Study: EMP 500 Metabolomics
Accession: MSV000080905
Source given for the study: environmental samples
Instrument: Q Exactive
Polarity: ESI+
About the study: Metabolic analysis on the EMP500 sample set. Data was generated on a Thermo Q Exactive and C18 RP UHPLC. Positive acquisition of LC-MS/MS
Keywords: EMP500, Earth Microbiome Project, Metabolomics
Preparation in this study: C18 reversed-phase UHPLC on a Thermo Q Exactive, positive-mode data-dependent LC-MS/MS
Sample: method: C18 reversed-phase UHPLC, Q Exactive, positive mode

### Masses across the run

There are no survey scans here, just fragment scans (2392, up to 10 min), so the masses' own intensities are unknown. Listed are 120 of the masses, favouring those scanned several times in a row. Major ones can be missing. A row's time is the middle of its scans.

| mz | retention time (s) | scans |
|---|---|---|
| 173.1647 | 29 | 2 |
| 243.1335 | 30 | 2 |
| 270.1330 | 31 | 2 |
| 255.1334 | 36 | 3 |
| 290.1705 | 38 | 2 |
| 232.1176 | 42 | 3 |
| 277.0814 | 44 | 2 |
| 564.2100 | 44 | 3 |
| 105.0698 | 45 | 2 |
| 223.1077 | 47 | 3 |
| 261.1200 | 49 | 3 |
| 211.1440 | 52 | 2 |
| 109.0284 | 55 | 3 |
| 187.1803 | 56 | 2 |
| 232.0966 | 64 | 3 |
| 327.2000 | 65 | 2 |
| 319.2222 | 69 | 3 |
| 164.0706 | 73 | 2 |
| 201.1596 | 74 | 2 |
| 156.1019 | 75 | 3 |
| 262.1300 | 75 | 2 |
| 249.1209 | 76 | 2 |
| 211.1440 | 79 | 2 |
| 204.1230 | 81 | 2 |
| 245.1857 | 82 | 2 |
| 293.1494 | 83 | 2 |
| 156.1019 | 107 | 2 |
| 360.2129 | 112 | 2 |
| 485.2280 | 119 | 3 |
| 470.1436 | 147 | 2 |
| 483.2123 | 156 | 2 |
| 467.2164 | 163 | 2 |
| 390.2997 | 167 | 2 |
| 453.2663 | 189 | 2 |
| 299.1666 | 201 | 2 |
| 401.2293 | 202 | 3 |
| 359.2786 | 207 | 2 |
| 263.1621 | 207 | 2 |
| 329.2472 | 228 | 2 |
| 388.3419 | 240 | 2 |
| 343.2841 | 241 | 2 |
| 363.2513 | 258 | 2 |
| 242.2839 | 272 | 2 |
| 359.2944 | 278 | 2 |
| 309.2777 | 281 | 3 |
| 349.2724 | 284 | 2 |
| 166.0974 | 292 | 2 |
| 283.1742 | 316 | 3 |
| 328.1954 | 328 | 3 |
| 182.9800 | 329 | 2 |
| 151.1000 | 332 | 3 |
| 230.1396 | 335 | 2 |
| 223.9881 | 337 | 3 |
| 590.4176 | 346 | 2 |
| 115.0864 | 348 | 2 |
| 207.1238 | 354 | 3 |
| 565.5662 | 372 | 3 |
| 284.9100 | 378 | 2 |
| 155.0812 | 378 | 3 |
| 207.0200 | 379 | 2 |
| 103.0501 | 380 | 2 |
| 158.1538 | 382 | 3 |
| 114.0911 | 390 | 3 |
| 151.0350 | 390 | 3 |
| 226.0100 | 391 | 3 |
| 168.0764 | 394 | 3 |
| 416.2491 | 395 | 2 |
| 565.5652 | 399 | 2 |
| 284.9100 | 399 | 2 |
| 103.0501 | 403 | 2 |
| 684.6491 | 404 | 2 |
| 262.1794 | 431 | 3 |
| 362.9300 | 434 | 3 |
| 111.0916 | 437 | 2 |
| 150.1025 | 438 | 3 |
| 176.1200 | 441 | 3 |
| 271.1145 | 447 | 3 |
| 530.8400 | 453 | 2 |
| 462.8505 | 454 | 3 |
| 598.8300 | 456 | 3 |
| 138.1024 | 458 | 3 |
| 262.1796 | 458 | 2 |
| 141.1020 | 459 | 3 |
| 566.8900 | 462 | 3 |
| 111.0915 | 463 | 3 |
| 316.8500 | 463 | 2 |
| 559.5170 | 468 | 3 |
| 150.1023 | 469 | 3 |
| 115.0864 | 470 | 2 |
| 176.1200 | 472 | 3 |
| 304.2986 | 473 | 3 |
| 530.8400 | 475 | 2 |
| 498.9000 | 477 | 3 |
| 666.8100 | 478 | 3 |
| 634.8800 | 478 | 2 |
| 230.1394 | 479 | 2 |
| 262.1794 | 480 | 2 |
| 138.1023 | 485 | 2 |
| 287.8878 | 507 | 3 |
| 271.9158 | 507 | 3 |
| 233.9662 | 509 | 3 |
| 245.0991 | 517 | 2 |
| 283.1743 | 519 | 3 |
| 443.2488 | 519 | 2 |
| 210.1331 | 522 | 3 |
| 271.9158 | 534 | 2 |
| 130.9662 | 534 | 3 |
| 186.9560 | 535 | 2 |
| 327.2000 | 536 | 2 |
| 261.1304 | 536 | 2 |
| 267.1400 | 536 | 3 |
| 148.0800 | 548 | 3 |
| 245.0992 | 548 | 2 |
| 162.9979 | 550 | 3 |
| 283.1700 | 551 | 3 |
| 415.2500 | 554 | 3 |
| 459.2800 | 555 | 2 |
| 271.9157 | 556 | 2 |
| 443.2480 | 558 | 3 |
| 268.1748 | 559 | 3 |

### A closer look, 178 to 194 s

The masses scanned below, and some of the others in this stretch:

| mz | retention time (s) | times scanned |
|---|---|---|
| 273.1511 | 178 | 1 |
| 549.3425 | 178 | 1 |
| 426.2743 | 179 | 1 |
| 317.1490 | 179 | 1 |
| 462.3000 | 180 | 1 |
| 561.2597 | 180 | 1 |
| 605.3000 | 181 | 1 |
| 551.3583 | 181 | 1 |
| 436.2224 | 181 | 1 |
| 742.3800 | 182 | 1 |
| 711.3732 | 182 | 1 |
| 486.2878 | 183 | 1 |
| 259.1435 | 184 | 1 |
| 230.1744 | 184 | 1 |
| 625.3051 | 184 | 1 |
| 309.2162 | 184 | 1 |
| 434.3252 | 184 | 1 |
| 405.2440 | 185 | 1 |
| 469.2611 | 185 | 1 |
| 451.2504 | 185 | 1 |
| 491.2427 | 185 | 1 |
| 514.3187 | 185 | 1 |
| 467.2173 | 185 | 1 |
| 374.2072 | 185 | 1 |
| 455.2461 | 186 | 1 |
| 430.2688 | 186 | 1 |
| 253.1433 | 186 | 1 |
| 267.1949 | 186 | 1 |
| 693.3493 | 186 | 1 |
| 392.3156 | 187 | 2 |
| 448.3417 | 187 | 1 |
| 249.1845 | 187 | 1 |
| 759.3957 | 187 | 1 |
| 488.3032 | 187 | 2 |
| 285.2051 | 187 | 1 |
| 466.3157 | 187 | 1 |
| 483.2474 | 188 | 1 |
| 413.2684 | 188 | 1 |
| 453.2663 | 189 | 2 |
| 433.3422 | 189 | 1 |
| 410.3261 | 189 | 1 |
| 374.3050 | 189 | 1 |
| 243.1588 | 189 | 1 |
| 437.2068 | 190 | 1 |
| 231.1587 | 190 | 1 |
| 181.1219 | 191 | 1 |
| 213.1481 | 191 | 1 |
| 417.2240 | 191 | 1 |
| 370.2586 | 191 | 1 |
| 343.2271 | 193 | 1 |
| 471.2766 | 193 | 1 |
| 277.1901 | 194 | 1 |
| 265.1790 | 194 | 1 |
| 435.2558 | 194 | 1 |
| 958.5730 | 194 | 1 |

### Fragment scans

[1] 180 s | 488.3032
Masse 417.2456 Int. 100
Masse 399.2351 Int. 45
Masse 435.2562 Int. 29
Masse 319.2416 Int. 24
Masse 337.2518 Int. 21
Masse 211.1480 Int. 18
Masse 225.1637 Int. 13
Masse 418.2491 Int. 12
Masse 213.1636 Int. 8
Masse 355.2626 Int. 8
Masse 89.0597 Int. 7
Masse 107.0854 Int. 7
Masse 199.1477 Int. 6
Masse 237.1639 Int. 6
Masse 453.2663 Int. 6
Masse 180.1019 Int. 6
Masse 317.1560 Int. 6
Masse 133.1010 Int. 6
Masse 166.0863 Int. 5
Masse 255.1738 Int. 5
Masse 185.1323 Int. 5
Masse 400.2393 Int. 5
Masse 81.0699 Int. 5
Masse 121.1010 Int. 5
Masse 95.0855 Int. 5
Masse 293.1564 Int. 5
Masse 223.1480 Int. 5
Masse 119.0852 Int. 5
Likely formula C25H42O6S ([M+NH4]+, ion C25H46NO6S+). (p = 0.79). Class: Steroids and steroid derivatives.
Candidates for C25H42O6S [M+NH4]+, with the chance of each:
9% CC(CCC(=O)O)C1CCC2C3C(O)CC4CC(S(C)(=O)=O)CCC4(C)C3CC(O)C12C (in silico)
4% CC(CCC(=O)S(C)(=O)=O)C1CCC2C3C(O)CC4CC(O)CCC4(C)C3CC(O)C12C (in silico)
3% CC(CCC(=O)O)C1CCC2C3C(O)CC4CC(O)CC(S(C)(=O)=O)C4(C)C3CCC12C
84% other
Peak formulas, by exact mass:
m/z 453.2663 C25H41O5S+
m/z 435.2562 C25H39O4S+
m/z 417.2456 C25H37O3S+
m/z 399.2351 C25H35O2S+
m/z 355.2626 C24H35O2+
m/z 337.2518 C24H33O+
m/z 319.2416 C24H31+
m/z 255.1738 C18H23O+
m/z 237.1639 C18H21+
m/z 225.1637 C17H21+
m/z 223.1480 C17H19+
m/z 213.1636 C16H21+
m/z 211.1480 C16H19+
m/z 199.1477 C15H19+
m/z 185.1323 C14H17+
m/z 180.1019 C10H14NO2+
m/z 166.0863 C9H12NO2+
m/z 133.1010 C10H13+
m/z 121.1010 C9H13+
m/z 119.0852 C9H11+
m/z 107.0854 C8H11+
m/z 95.0855 C7H11+
m/z 81.0699 C6H9+

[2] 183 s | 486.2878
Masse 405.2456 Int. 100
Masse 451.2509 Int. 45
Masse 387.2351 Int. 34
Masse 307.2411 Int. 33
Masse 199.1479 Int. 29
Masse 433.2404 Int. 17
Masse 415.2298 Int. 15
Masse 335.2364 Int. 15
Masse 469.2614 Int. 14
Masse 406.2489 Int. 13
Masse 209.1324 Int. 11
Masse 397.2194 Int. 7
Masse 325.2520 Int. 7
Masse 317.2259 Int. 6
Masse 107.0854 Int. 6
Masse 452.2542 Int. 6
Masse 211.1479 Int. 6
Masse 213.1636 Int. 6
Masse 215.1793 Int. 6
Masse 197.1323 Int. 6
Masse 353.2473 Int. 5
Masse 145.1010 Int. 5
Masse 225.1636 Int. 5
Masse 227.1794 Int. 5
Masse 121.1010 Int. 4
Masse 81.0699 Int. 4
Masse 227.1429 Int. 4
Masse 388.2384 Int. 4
Likely formula C25H40O6S ([M+NH4]+, ion C25H44NO6S+). (p = 0.96). Class: Steroids and steroid derivatives.
Peak formulas, by exact mass:
m/z 469.2614 C25H41O6S+
m/z 451.2509 C25H39O5S+
m/z 433.2404 C25H37O4S+
m/z 415.2298 C25H35O3S+
m/z 405.2456 C24H37O3S+
m/z 397.2194 C25H33O2S+
m/z 387.2351 C24H35O2S+
m/z 353.2473 C24H33O2+
m/z 335.2364 C24H31O+
m/z 325.2520 C23H33O+
m/z 317.2259 C24H29+
m/z 307.2411 C23H31+
m/z 227.1794 C17H23+
m/z 227.1429 C16H19O+
m/z 225.1636 C17H21+
m/z 215.1793 C16H23+
m/z 213.1636 C16H21+
m/z 211.1479 C16H19+
m/z 209.1324 C16H17+
m/z 199.1479 C15H19+
m/z 197.1323 C15H17+
m/z 145.1010 C11H13+
m/z 121.1010 C9H13+
m/z 107.0854 C8H11+
m/z 81.0699 C6H9+

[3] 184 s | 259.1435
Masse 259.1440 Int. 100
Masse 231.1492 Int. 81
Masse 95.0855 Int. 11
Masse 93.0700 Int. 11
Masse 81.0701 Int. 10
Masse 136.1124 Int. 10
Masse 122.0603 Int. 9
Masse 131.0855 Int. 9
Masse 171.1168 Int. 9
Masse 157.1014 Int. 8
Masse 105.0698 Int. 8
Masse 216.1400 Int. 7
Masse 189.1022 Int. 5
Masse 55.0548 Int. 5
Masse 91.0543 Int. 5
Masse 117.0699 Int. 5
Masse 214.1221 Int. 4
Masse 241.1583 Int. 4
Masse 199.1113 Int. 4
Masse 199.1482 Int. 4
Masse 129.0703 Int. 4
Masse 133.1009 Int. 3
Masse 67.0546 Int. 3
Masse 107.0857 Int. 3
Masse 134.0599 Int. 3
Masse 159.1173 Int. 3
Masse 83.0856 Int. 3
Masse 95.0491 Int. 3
Likely formula C15H18N2O2 ([M+H]+, ion C15H19N2O2+). (p = 0.83).
Peak formulas, by exact mass:
m/z 259.1440 C15H19N2O2+ precursor
m/z 231.1492 C14H19N2O+
m/z 214.1221 C14H16NO+
m/z 199.1113 C14H15O+
m/z 189.1022 C11H13N2O+
m/z 171.1168 C13H15+
m/z 159.1173 C12H15+
m/z 157.1014 C12H13+
m/z 136.1124 C9H14N+
m/z 134.0599 C8H8NO+
m/z 133.1009 C10H13+
m/z 131.0855 C10H11+
m/z 129.0703 C10H9+
m/z 122.0603 C7H8NO+
m/z 117.0699 C9H9+
m/z 107.0857 C8H11+
m/z 105.0698 C8H9+
m/z 95.0855 C7H11+
m/z 93.0700 C7H9+
m/z 91.0543 C7H7+
m/z 83.0856 C6H11+
m/z 81.0701 C6H9+
m/z 67.0546 C5H7+
m/z 55.0548 C4H7+

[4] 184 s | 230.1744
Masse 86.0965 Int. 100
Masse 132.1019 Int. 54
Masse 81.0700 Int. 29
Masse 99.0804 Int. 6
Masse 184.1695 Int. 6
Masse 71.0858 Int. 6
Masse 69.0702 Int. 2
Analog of Leu-C7:0 (CCCCCCC(=O)NC(CC(C)C)C(=O)O); mass difference -14.0157, -CH2. 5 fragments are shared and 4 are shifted. Likely C12H23NO3, observed as [M+H]+. Reads as one CH2 fewer (demethylated form or lower homolog).
Peak formulas, by exact mass:
m/z 184.1695 C11H22NO+
m/z 132.1019 C6H14NO2+
m/z 99.0804 C6H11O+
m/z 86.0965 C5H12N+
m/z 81.0700 C6H9+
m/z 71.0858 C5H11+
m/z 69.0702 C5H9+

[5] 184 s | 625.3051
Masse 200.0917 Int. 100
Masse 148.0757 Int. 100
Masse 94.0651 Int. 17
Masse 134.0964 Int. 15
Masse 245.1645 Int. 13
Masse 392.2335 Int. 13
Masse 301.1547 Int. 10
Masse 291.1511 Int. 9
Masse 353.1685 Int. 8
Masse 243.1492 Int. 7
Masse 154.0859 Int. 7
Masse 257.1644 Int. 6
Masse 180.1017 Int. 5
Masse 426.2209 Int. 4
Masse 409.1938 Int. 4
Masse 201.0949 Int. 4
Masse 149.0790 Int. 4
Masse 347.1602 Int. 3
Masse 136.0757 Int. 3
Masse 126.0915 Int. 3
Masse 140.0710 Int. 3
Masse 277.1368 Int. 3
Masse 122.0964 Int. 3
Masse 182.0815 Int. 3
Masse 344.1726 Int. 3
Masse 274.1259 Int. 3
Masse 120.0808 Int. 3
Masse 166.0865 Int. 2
Likely formula C33H44N4O6S ([M+H]+, ion C33H45N4O6S+). (p = 0.92).
Peak formulas, by exact mass:
m/z 409.1938 C24H29N2O2S+
m/z 392.2335 C24H30N3O2+
m/z 353.1685 C21H25N2OS+
m/z 291.1511 C16H23N2OS+
m/z 257.1644 C16H21N2O+
m/z 245.1645 C15H21N2O+
m/z 243.1492 C15H19N2O+
m/z 200.0917 C9H14NO4+
m/z 180.1017 C10H14NO2+
m/z 154.0859 C8H12NO2+
m/z 148.0757 C9H10NO+
m/z 134.0964 C9H12N+
m/z 94.0651 C6H8N+

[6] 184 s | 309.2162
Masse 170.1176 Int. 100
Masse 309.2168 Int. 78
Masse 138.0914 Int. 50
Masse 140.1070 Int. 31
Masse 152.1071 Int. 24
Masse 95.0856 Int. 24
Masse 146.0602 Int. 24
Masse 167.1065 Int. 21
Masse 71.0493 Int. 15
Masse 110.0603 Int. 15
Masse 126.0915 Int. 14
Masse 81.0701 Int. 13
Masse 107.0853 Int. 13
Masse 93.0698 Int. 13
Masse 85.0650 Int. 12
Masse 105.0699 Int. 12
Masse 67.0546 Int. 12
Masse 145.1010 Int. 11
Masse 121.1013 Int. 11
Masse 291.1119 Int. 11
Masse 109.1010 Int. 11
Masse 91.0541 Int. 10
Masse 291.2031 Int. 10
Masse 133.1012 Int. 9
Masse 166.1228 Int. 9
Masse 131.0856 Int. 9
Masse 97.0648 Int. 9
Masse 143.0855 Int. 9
Ion formula C17H29N2O3+; adduct and structure open. (p = 0.92).
Peak formulas, by exact mass:
m/z 309.2168 C17H29N2O3+ precursor
m/z 170.1176 C9H16NO2+
m/z 167.1065 C10H15O2+
m/z 166.1228 C10H16NO+
m/z 152.1071 C9H14NO+
m/z 146.0602 C9H8NO+
m/z 145.1010 C11H13+
m/z 143.0855 C11H11+
m/z 140.1070 C8H14NO+
m/z 138.0914 C8H12NO+
m/z 133.1012 C10H13+
m/z 131.0856 C10H11+
m/z 126.0915 C7H12NO+
m/z 121.1013 C9H13+
m/z 110.0603 C6H8NO+
m/z 109.1010 C8H13+
m/z 107.0853 C8H11+
m/z 105.0699 C8H9+
m/z 97.0648 C6H9O+
m/z 95.0856 C7H11+
m/z 93.0698 C7H9+
m/z 91.0541 C7H7+
m/z 85.0650 C5H9O+
m/z 81.0701 C6H9+
m/z 71.0493 C4H7O+
m/z 67.0546 C5H7+

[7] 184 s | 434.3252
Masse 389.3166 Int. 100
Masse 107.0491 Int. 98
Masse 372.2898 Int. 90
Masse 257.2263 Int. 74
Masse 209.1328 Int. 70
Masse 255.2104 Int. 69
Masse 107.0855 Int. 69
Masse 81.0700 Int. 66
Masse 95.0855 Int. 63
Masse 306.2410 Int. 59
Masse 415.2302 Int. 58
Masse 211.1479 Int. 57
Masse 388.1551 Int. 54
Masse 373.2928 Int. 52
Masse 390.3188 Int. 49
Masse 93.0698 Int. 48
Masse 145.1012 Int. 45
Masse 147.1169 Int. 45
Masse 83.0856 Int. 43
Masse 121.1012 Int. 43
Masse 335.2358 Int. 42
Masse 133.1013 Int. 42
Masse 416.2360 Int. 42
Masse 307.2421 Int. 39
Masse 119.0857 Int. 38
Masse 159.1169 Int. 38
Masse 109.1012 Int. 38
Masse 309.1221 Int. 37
Tentative composition C26H44NO4+. (p = 0.86).
Candidates for C26H40O4 [M+NH4]+, with the chance of each:
10% Methandriol dipropionate, CCC(=O)OC1CCC2(C)C(=CCC3C2CCC2(C)C3CCC2(C)OC(=O)CC)C1
4% C=C1C(=CC=C2CCCC3(C)C2CCC3C(C)CCC(O)C2CO2)CC(O)CC1O
86% other
Peak formulas, by exact mass:
m/z 372.2898 C24H38NO2+
m/z 335.2358 C24H31O+
m/z 307.2421 C23H31+
m/z 257.2263 C19H29+
m/z 255.2104 C19H27+
m/z 211.1479 C16H19+
m/z 209.1328 C16H17+
m/z 159.1169 C12H15+
m/z 147.1169 C11H15+
m/z 145.1012 C11H13+
m/z 133.1013 C10H13+
m/z 121.1012 C9H13+
m/z 119.0857 C9H11+
m/z 109.1012 C8H13+
m/z 107.0855 C8H11+
m/z 107.0491 C7H7O+
m/z 95.0855 C7H11+
m/z 93.0698 C7H9+
m/z 83.0856 C6H11+
m/z 81.0700 C6H9+

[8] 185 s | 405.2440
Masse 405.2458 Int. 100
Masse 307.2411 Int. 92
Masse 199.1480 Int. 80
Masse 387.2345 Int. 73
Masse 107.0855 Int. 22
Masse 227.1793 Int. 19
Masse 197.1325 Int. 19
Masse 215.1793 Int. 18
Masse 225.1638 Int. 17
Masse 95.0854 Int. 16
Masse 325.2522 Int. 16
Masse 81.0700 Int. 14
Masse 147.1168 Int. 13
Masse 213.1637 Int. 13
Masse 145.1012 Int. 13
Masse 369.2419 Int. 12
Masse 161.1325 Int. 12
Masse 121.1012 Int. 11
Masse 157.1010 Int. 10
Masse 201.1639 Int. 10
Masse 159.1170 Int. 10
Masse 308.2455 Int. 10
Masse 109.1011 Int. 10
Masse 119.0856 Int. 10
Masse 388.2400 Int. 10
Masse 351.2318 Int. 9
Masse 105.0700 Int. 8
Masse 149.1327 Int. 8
Ranked ion formulas (unconfirmed): C24H37O3S+, score 0.57. Assuming C24H37O3S+: fragment formulas: 387.2345 C24H35O2S+, 369.2419 C24H33O3+, 351.2318 C24H31O2+, 325.2522 C23H33O+, 307.2411 C23H31+, 227.1793 C17H23+, 225.1638 C17H21+, 215.1793 C16H23+, 213.1637 C16H21+, 201.1639 C15H21+, 199.1480 C15H19+, 197.1325 C15H17+, 161.1325 C12H17+, 159.1170 C12H15+, 157.1010 C12H13+, 149.1327 C11H17+, 147.1168 C11H15+, 145.1012 C11H13+, 121.1012 C9H13+, 119.0856 C9H11+, 109.1011 C8H13+, 107.0855 C8H11+, 105.0700 C8H9+, 95.0854 C7H11+, 81.0700 C6H9+. Losses from the precursor: H2O to 387.2345.

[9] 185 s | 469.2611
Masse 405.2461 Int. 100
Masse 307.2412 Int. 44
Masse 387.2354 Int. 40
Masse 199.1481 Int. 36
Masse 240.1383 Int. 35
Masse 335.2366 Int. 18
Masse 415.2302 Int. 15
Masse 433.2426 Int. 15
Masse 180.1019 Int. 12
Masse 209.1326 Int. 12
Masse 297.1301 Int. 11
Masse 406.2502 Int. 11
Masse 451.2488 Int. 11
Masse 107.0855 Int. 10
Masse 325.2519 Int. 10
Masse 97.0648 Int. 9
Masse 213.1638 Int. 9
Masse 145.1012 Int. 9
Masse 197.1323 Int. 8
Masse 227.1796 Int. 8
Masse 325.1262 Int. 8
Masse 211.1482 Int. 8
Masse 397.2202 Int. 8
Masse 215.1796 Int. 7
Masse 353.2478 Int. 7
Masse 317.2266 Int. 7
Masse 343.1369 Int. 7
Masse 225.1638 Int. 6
Elutes with scan 2, and together they fit one molecule, C25H40O6S, as [M+NH4]+ there and [M+H]+ here. So this ion is probably C25H41O6S+.
Peak formulas, by exact mass:
m/z 433.2426 C25H37O4S+
m/z 415.2302 C25H35O3S+
m/z 405.2461 C24H37O3S+
m/z 397.2202 C25H33O2S+
m/z 387.2354 C24H35O2S+
m/z 353.2478 C24H33O2+
m/z 335.2366 C24H31O+
m/z 325.2519 C23H33O+
m/z 317.2266 C24H29+
m/z 307.2412 C23H31+
m/z 227.1796 C17H23+
m/z 225.1638 C17H21+
m/z 215.1796 C16H23+
m/z 213.1638 C16H21+
m/z 211.1482 C16H19+
m/z 209.1326 C16H17+
m/z 199.1481 C15H19+
m/z 197.1323 C15H17+
m/z 145.1012 C11H13+
m/z 107.0855 C8H11+
m/z 97.0648 C6H9O+

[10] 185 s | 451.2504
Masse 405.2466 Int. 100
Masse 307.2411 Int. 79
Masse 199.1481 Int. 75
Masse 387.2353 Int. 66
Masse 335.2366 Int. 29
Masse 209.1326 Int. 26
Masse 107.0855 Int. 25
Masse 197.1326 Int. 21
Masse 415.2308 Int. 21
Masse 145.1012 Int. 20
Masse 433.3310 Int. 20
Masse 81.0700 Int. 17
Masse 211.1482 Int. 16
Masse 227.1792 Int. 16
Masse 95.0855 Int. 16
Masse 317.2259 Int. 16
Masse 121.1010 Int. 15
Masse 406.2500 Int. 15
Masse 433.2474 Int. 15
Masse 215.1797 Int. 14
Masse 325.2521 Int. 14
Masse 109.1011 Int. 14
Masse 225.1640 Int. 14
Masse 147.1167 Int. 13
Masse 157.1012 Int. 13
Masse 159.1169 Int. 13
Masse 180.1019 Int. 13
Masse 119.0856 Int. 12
Elutes with scan 2, and together they fit one molecule, C25H40O6S, as [M+NH4]+ there and [M+H-H2O]+ here. From this scan alone: Ranked ion formulas (unconfirmed): C25H39O5S+, score 0.85. Top candidate: [M+H]+ of C25H38O5S. Assuming C25H39O5S+: fragments: 415.2308 C25H35O3S+, 405.2466 C24H37O3S+, 387.2353 C24H35O2S+, 335.2366 C24H31O+, 325.2521 C23H33O+, 317.2259 C24H29+, 307.2411 C23H31+, 227.1792 C17H23+, 225.1640 C17H21+, 215.1797 C16H23+, 211.1482 C16H19+, 209.1326 C16H17+, 199.1481 C15H19+, 197.1326 C15H17+, 159.1169 C12H15+, 157.1012 C12H13+, 147.1167 C11H15+, 145.1012 C11H13+, 121.1010 C9H13+, 119.0856 C9H11+, 109.1011 C8H13+, 107.0855 C8H11+, 95.0855 C7H11+, 81.0700 C6H9+. Losses from the precursor: 2 H2O to 415.2308, CH2O2 to 405.2466, CH2O2 + H2O to 387.2353.

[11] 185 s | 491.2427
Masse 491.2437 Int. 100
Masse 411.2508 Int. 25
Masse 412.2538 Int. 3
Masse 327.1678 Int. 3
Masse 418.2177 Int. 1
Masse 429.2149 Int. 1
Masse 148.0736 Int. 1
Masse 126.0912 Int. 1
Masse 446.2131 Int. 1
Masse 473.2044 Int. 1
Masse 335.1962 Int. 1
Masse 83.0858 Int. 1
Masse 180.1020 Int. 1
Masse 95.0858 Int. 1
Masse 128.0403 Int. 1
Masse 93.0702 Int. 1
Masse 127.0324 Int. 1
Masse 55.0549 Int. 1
Comes out with scan 2, and the two masses fit one molecule, C25H40O6S, as [M+NH4]+ there and [M+Na]+ here. So this ion is probably C25H40NaO6S+.
Peak formulas, by exact mass:
m/z 491.2437 C25H40NaO6S+ precursor
m/z 411.2508 C24H36NaO4+

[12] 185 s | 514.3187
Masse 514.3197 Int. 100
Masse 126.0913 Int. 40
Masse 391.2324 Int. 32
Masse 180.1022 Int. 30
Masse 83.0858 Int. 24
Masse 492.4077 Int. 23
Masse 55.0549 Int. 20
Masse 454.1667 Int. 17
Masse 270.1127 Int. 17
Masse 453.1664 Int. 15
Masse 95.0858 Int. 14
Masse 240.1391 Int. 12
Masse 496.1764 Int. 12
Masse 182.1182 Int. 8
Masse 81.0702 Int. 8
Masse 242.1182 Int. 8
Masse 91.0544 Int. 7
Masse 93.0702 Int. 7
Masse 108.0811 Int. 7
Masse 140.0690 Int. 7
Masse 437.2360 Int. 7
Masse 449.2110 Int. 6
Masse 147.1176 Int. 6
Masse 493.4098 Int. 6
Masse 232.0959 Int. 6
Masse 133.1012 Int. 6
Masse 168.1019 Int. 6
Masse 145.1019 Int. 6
Tentative composition C23H48NO11+. A better scan would help confirm this. (p = 0.52).
Peak formulas, by exact mass:
m/z 514.3197 C23H48NO11+ precursor
m/z 437.2360 C20H37O10+
m/z 270.1127 C16H16NO3+
m/z 242.1182 C15H16NO2+
m/z 240.1391 C16H18NO+
m/z 232.0959 C13H14NO3+
m/z 182.1182 C10H16NO2+
m/z 180.1022 C10H14NO2+
m/z 168.1019 C9H14NO2+
m/z 147.1176 C11H15+
m/z 145.1019 C11H13+
m/z 133.1012 C10H13+
m/z 95.0858 C7H11+
m/z 93.0702 C7H9+
m/z 91.0544 C7H7+
m/z 83.0858 C6H11+
m/z 81.0702 C6H9+
m/z 55.0549 C4H7+

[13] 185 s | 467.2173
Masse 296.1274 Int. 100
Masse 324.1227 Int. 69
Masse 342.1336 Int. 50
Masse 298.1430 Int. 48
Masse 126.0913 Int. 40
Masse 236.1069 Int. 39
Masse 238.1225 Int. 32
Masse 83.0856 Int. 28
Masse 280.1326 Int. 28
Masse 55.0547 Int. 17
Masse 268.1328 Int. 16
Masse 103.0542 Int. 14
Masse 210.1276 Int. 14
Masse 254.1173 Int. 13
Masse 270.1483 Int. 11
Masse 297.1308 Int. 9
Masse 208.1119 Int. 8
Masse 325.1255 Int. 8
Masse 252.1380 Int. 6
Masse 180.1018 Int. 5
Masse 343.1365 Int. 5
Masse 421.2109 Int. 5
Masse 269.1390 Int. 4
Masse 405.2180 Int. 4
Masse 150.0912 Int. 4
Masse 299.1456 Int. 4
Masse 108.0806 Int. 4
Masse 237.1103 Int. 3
Ion formula C26H31N2O6+; adduct and structure open. (p = 0.95).
Peak formulas, by exact mass:
m/z 421.2109 C25H29N2O4+
m/z 405.2180 C25H29N2O3+
m/z 342.1336 C19H20NO5+
m/z 324.1227 C19H18NO4+
m/z 298.1430 C18H20NO3+
m/z 296.1274 C18H18NO3+
m/z 280.1326 C18H18NO2+
m/z 270.1483 C17H20NO2+
m/z 268.1328 C17H18NO2+
m/z 254.1173 C16H16NO2+
m/z 252.1380 C17H18NO+
m/z 238.1225 C16H16NO+
m/z 236.1069 C16H14NO+
m/z 210.1276 C15H16N+
m/z 208.1119 C15H14N+
m/z 180.1018 C10H14NO2+
m/z 150.0912 C9H12NO+
m/z 126.0913 C7H12NO+
m/z 103.0542 C8H7+
m/z 83.0856 C6H11+
m/z 55.0547 C4H7+

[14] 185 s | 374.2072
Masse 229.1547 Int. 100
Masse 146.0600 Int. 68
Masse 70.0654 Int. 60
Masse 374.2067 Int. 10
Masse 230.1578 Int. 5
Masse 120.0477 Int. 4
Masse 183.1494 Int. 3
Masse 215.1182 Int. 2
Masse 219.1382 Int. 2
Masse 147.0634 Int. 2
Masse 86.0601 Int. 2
Ranked ion formulas (unconfirmed): C20H28N3O4+, score 0.85. Top candidate: [M+H]+ of C20H27N3O4. Assuming C20H28N3O4+: fragment formulas: 229.1547 C11H21N2O3+, 146.0600 C9H8NO+, 70.0654 C4H8N+.

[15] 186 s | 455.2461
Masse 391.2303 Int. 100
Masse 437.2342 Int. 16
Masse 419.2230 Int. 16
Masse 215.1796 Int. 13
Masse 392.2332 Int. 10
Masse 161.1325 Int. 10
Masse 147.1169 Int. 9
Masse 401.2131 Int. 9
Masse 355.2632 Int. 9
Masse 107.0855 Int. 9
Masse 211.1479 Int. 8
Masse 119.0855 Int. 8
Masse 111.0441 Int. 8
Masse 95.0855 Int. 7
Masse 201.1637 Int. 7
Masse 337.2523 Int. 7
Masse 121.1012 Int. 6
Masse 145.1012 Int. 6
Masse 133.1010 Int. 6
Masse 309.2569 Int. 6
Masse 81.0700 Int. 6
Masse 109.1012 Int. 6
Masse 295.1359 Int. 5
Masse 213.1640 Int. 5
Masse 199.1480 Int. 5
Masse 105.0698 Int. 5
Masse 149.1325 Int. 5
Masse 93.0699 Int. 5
Level 4: C24H39O6S+.
Peak formulas, by exact mass:
m/z 437.2342 C24H37O5S+
m/z 419.2230 C24H35O4S+
m/z 401.2131 C24H33O3S+
m/z 391.2303 C23H35O3S+
m/z 355.2632 C24H35O2+
m/z 309.2569 C23H33+
m/z 295.1359 C16H23O3S+
m/z 215.1796 C16H23+
m/z 213.1640 C16H21+
m/z 211.1479 C16H19+
m/z 201.1637 C15H21+
m/z 199.1480 C15H19+
m/z 161.1325 C12H17+
m/z 149.1325 C11H17+
m/z 147.1169 C11H15+
m/z 145.1012 C11H13+
m/z 133.1010 C10H13+
m/z 121.1012 C9H13+
m/z 119.0855 C9H11+
m/z 111.0441 C6H7O2+
m/z 109.1012 C8H13+
m/z 107.0855 C8H11+
m/z 105.0698 C8H9+
m/z 95.0855 C7H11+
m/z 93.0699 C7H9+
m/z 81.0700 C6H9+

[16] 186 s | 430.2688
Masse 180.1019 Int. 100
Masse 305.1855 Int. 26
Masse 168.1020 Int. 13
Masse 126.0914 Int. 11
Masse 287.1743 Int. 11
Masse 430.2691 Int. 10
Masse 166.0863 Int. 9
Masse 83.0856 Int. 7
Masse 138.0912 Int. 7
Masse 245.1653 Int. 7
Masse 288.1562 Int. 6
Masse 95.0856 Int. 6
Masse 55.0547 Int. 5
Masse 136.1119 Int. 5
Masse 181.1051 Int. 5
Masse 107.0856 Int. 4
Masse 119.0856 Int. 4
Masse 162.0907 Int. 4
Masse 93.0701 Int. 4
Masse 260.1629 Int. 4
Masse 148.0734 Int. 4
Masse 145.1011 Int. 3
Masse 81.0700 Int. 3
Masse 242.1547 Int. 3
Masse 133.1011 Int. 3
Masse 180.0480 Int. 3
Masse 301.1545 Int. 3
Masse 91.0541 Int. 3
Ion formula C24H36N3O4+; adduct and structure open. (p = 0.96).
Peak formulas, by exact mass:
m/z 430.2691 C24H36N3O4+ precursor
m/z 305.1855 C17H25N2O3+
m/z 287.1743 C17H23N2O2+
m/z 245.1653 C15H21N2O+
m/z 180.1019 C10H14NO2+
m/z 168.1020 C9H14NO2+
m/z 166.0863 C9H12NO2+
m/z 162.0907 C10H12NO+
m/z 138.0912 C8H12NO+
m/z 136.1119 C9H14N+
m/z 126.0914 C7H12NO+
m/z 119.0856 C9H11+
m/z 107.0856 C8H11+
m/z 95.0856 C7H11+
m/z 83.0856 C6H11+
m/z 55.0547 C4H7+

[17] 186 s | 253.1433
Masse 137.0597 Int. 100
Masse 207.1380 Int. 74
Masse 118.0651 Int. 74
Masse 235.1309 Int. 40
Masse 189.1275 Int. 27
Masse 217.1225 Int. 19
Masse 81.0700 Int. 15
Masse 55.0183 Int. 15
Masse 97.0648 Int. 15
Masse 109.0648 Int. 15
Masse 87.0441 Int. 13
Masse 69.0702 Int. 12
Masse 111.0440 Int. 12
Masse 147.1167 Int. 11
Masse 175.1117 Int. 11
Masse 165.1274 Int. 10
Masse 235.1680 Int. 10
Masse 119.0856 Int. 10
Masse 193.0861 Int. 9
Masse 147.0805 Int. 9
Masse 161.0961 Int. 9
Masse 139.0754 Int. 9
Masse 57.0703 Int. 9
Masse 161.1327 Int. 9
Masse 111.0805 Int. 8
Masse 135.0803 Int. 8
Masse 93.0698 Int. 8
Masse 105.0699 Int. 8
Likely formula C14H20O4 ([M+H]+, ion C14H21O4+). (p = 0.81).
Peak formulas, by exact mass:
m/z 217.1225 C14H17O2+
m/z 207.1380 C13H19O2+
m/z 193.0861 C11H13O3+
m/z 189.1275 C13H17O+
m/z 175.1117 C12H15O+
m/z 165.1274 C11H17O+
m/z 161.1327 C12H17+
m/z 161.0961 C11H13O+
m/z 147.1167 C11H15+
m/z 147.0805 C10H11O+
m/z 139.0754 C8H11O2+
m/z 137.0597 C8H9O2+
m/z 135.0803 C9H11O+
m/z 119.0856 C9H11+
m/z 111.0805 C7H11O+
m/z 111.0440 C6H7O2+
m/z 109.0648 C7H9O+
m/z 105.0699 C8H9+
m/z 97.0648 C6H9O+
m/z 93.0698 C7H9+
m/z 87.0441 C4H7O2+
m/z 81.0700 C6H9+
m/z 69.0702 C5H9+
m/z 57.0703 C4H9+
m/z 55.0183 C3H3O+

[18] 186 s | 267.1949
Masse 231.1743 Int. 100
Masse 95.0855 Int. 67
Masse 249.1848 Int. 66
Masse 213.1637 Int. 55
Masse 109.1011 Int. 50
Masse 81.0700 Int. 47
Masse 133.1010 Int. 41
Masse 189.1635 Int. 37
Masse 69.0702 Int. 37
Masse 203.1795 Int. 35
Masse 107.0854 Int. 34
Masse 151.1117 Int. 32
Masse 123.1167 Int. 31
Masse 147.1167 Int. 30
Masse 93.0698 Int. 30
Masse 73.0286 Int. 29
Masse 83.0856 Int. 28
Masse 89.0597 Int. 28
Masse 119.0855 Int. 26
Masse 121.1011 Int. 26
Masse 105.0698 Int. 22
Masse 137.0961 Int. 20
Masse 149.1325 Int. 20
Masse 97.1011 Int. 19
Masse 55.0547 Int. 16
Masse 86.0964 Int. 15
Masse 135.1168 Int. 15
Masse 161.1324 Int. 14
Losses from the precursor: H2O to 249.1848, 2 H2O to 231.1743, 3 H2O to 213.1637, CH2O2 + H2O to 203.1795. By mass alone: 161.1324 C12H17+, 151.1117 C10H15O+, 149.1325 C11H17+, 147.1167 C11H15+, 137.0961 C9H13O+, 135.1168 C10H15+, 133.1010 C10H13+, 123.1167 C9H15+, 121.1011 C9H13+, 119.0855 C9H11+, 109.1011 C8H13+, 107.0854 C8H11+, 105.0698 C8H9+, 97.1011 C7H13+, 95.0855 C7H11+, 93.0698 C7H9+, 89.0597 C4H9O2+, 86.0964 C5H12N+, 83.0856 C6H11+, 81.0700 C6H9+, 73.0286 C3H5O2+, 69.0702 C5H9+, 55.0547 C4H7+. Possible markers: 89.0597 (polyethylene glycol unit), 86.0964 (leucine or isoleucine immonium).

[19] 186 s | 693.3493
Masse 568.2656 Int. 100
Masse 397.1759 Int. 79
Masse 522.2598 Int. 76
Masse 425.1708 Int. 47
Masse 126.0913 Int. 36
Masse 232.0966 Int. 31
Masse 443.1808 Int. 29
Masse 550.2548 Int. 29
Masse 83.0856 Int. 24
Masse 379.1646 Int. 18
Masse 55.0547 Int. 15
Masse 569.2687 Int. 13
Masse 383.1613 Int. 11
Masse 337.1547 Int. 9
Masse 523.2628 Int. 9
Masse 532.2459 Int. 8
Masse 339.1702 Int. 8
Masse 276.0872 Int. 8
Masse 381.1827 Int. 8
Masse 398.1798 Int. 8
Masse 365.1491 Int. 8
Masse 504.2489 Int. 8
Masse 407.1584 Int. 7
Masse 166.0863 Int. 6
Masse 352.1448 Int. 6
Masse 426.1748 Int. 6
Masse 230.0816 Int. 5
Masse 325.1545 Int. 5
Ranked ion formulas (unconfirmed): C35H54N2O10P+, score 0.13. By mass alone: 126.0913 C7H12NO+, 83.0856 C6H11+, 55.0547 C4H7+.

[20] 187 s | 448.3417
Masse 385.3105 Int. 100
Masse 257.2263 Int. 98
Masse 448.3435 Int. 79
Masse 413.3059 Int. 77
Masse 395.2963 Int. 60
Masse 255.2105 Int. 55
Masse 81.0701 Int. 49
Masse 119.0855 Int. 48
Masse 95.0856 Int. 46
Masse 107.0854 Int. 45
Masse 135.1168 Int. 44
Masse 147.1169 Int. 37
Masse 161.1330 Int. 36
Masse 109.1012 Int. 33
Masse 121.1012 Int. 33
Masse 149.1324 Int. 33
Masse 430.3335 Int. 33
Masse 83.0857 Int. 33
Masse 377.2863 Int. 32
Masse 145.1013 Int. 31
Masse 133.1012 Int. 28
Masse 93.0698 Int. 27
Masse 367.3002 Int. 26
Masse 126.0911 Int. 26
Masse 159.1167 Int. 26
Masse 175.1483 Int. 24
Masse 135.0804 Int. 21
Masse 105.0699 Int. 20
Ion formula C27H46NO4+; adduct and structure open. (p = 1.00). Class: Steroids and steroid derivatives.
Peak formulas, by exact mass:
m/z 448.3435 C27H46NO4+ precursor
m/z 430.3335 C27H44NO3+
m/z 413.3059 C27H41O3+
m/z 395.2963 C27H39O2+
m/z 385.3105 C26H41O2+
m/z 367.3002 C26H39O+
m/z 257.2263 C19H29+
m/z 255.2105 C19H27+
m/z 175.1483 C13H19+
m/z 161.1330 C12H17+
m/z 159.1167 C12H15+
m/z 149.1324 C11H17+
m/z 147.1169 C11H15+
m/z 145.1013 C11H13+
m/z 135.1168 C10H15+
m/z 135.0804 C9H11O+
m/z 133.1012 C10H13+
m/z 126.0911 C7H12NO+
m/z 121.1012 C9H13+
m/z 119.0855 C9H11+
m/z 109.1012 C8H13+
m/z 107.0854 C8H11+
m/z 105.0699 C8H9+
m/z 95.0856 C7H11+
m/z 93.0698 C7H9+
m/z 83.0857 C6H11+
m/z 81.0701 C6H9+

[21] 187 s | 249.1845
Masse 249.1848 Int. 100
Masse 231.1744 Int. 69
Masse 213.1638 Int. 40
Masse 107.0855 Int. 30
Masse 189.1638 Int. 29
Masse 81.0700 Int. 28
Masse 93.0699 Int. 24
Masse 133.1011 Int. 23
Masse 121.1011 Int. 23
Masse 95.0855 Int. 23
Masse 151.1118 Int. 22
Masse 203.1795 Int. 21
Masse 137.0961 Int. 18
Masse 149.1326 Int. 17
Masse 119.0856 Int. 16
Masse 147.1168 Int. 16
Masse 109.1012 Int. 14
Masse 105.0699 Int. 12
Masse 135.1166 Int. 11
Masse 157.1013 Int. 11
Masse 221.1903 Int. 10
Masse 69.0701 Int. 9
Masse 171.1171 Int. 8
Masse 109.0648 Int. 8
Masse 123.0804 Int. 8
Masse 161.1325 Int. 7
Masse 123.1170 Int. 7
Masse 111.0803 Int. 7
Level 3: related to the [M+H]+ ion of 1-methyl-4-(6-methylhept-5-en-2-yl)-2,3-dioxabicyclo[2.2.2]oct-5-ene, CC(C)=CCCC(C)C12C=CC(C)(CC1)OO2, with +C (+12.0000 Da). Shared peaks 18, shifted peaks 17. Ion C16H25O2+, neutral C16H24O2. The formula is firmer than the structure.
Peak formulas, by exact mass:
m/z 249.1848 C16H25O2+ precursor
m/z 231.1744 C16H23O+
m/z 213.1638 C16H21+
m/z 203.1795 C15H23+
m/z 189.1638 C14H21+
m/z 171.1171 C13H15+
m/z 161.1325 C12H17+
m/z 151.1118 C10H15O+
m/z 149.1326 C11H17+
m/z 147.1168 C11H15+
m/z 137.0961 C9H13O+
m/z 135.1166 C10H15+
m/z 133.1011 C10H13+
m/z 123.1170 C9H15+
m/z 123.0804 C8H11O+
m/z 121.1011 C9H13+
m/z 119.0856 C9H11+
m/z 111.0803 C7H11O+
m/z 109.1012 C8H13+
m/z 109.0648 C7H9O+
m/z 107.0855 C8H11+
m/z 105.0699 C8H9+
m/z 95.0855 C7H11+
m/z 93.0699 C7H9+
m/z 81.0700 C6H9+
m/z 69.0701 C5H9+

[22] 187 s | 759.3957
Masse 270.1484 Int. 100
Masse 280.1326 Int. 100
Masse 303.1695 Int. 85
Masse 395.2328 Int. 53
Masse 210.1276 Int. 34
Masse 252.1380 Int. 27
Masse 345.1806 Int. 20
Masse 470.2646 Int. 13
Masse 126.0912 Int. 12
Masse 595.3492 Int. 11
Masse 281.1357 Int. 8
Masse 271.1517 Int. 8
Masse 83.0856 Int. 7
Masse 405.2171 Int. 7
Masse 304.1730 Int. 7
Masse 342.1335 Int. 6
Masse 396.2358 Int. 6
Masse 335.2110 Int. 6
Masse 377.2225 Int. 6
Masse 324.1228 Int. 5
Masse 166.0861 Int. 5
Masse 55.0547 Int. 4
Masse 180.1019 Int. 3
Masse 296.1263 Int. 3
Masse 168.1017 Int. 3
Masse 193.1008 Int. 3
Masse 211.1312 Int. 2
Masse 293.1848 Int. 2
By mass alone: 126.0912 C7H12NO+, 83.0856 C6H11+.

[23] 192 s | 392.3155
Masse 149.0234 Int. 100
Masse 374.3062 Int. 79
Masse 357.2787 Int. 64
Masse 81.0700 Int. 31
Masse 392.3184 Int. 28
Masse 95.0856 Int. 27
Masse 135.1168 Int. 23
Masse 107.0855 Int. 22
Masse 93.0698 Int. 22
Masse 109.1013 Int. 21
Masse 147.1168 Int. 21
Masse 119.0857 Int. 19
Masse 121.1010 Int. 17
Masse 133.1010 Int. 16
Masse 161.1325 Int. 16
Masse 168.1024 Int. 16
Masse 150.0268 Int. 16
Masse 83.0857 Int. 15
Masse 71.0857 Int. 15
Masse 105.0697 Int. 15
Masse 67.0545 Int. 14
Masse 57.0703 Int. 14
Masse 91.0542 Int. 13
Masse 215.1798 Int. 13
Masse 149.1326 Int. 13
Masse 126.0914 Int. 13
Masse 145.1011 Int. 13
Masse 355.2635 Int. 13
Ion formula C24H42NO3+; adduct and structure open. (p = 1.00). Class: Steroids and steroid derivatives.
Peak formulas, by exact mass:
m/z 392.3184 C24H42NO3+ precursor
m/z 374.3062 C24H40NO2+
m/z 357.2787 C24H37O2+
m/z 215.1798 C16H23+
m/z 168.1024 C9H14NO2+
m/z 161.1325 C12H17+
m/z 149.1326 C11H17+
m/z 149.0234 C8H5O3+
m/z 147.1168 C11H15+
m/z 145.1011 C11H13+
m/z 135.1168 C10H15+
m/z 133.1010 C10H13+
m/z 126.0914 C7H12NO+
m/z 121.1010 C9H13+
m/z 119.0857 C9H11+
m/z 109.1013 C8H13+
m/z 107.0855 C8H11+
m/z 105.0697 C8H9+
m/z 95.0856 C7H11+
m/z 93.0698 C7H9+
m/z 91.0542 C7H7+
m/z 83.0857 C6H11+
m/z 81.0700 C6H9+
m/z 71.0857 C5H11+
m/z 67.0545 C5H7+
m/z 57.0703 C4H9+

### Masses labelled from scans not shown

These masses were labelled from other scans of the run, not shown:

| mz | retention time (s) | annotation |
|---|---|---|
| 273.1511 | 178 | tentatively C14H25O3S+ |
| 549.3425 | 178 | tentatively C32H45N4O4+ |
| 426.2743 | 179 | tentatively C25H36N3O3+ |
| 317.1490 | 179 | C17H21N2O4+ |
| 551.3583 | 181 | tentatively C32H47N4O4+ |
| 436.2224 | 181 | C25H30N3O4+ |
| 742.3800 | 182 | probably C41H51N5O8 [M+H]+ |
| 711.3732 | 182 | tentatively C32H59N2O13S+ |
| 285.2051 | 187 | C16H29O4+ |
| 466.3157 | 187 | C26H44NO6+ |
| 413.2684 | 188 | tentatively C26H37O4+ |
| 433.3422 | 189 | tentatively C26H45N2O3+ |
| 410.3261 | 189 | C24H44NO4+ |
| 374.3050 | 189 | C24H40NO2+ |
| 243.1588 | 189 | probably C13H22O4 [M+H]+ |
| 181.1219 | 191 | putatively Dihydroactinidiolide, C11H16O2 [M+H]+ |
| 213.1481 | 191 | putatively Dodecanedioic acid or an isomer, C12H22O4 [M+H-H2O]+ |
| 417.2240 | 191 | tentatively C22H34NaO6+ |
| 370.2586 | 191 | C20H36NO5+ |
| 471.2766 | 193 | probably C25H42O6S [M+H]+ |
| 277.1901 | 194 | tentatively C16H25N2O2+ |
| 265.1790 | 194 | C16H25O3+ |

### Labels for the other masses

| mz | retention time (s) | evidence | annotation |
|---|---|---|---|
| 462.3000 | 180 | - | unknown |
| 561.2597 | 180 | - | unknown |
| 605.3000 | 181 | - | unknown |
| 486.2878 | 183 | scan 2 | probably C25H40O6S [M+NH4]+ |
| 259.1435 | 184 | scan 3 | probably C15H18N2O2 [M+H]+ |
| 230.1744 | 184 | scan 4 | probably C12H23NO3 [M+H]+ |
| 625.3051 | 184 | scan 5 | probably C33H44N4O6S [M+H]+ |
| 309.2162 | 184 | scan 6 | C17H29N2O3+ |
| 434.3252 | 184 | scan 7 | tentatively C26H44NO4+ |
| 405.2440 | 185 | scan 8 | unknown |
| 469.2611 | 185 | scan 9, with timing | probably [M+H]+ of the molecule that gives 486.2878 (C25H40O6S) |
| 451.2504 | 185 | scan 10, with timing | probably [M+H-H2O]+ of the molecule that gives 486.2878 (C25H40O6S) |
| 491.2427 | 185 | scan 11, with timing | probably [M+Na]+ of the molecule that gives 486.2878 (C25H40O6S) |
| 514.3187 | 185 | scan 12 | tentatively C23H48NO11+ |
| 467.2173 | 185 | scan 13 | C26H31N2O6+ |
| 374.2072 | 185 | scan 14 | unknown |
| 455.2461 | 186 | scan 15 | C24H39O6S+ |
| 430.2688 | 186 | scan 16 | C24H36N3O4+ |
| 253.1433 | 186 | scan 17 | probably C14H20O4 [M+H]+ |
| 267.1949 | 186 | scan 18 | unknown |
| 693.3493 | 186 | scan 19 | unknown |
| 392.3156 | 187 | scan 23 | C24H42NO3+ |
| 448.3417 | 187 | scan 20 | C27H46NO4+ |
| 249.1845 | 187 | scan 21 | probably C16H24O2 [M+H]+ |
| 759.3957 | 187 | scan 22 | unknown |
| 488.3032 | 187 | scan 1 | probably C25H42O6S [M+NH4]+ |
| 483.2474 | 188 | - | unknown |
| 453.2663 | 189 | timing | probably [M+H-H2O]+ of the molecule that gives 488.3032 (C25H42O6S) |
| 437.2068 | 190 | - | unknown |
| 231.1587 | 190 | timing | probably [M+H]+ of the molecule that gives 213.1481 (putatively Dodecanedioic acid or an isomer) |
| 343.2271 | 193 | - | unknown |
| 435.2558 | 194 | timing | probably [M+H-2H2O]+ of the molecule that gives 471.2766 (C25H42O6S) |
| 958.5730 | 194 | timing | probably [2M+NH4]+ of the molecule that gives 471.2766 (C25H42O6S) |

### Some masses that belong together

- At 183 s, 4 masses probably come from one molecule, C25H40O6S: 486.2878 [M+NH4]+, 469.2611 [M+H]+, 491.2427 [M+Na]+ and 451.2504 [M+H-H2O]+.
- At 187 s, 2 masses probably come from one molecule, C25H42O6S: 488.3032 [M+NH4]+ and 453.2663 [M+H-H2O]+.
- At 191 s, 2 masses probably come from one molecule, putatively Dodecanedioic acid or an isomer (C12H22O4): 213.1481 [M+H-H2O]+ and 231.1587 [M+H]+.
- At 193 s, 3 masses probably come from one molecule, C25H42O6S: 471.2766 [M+H]+, 435.2558 [M+H-2H2O]+ and 958.5730 [2M+NH4]+.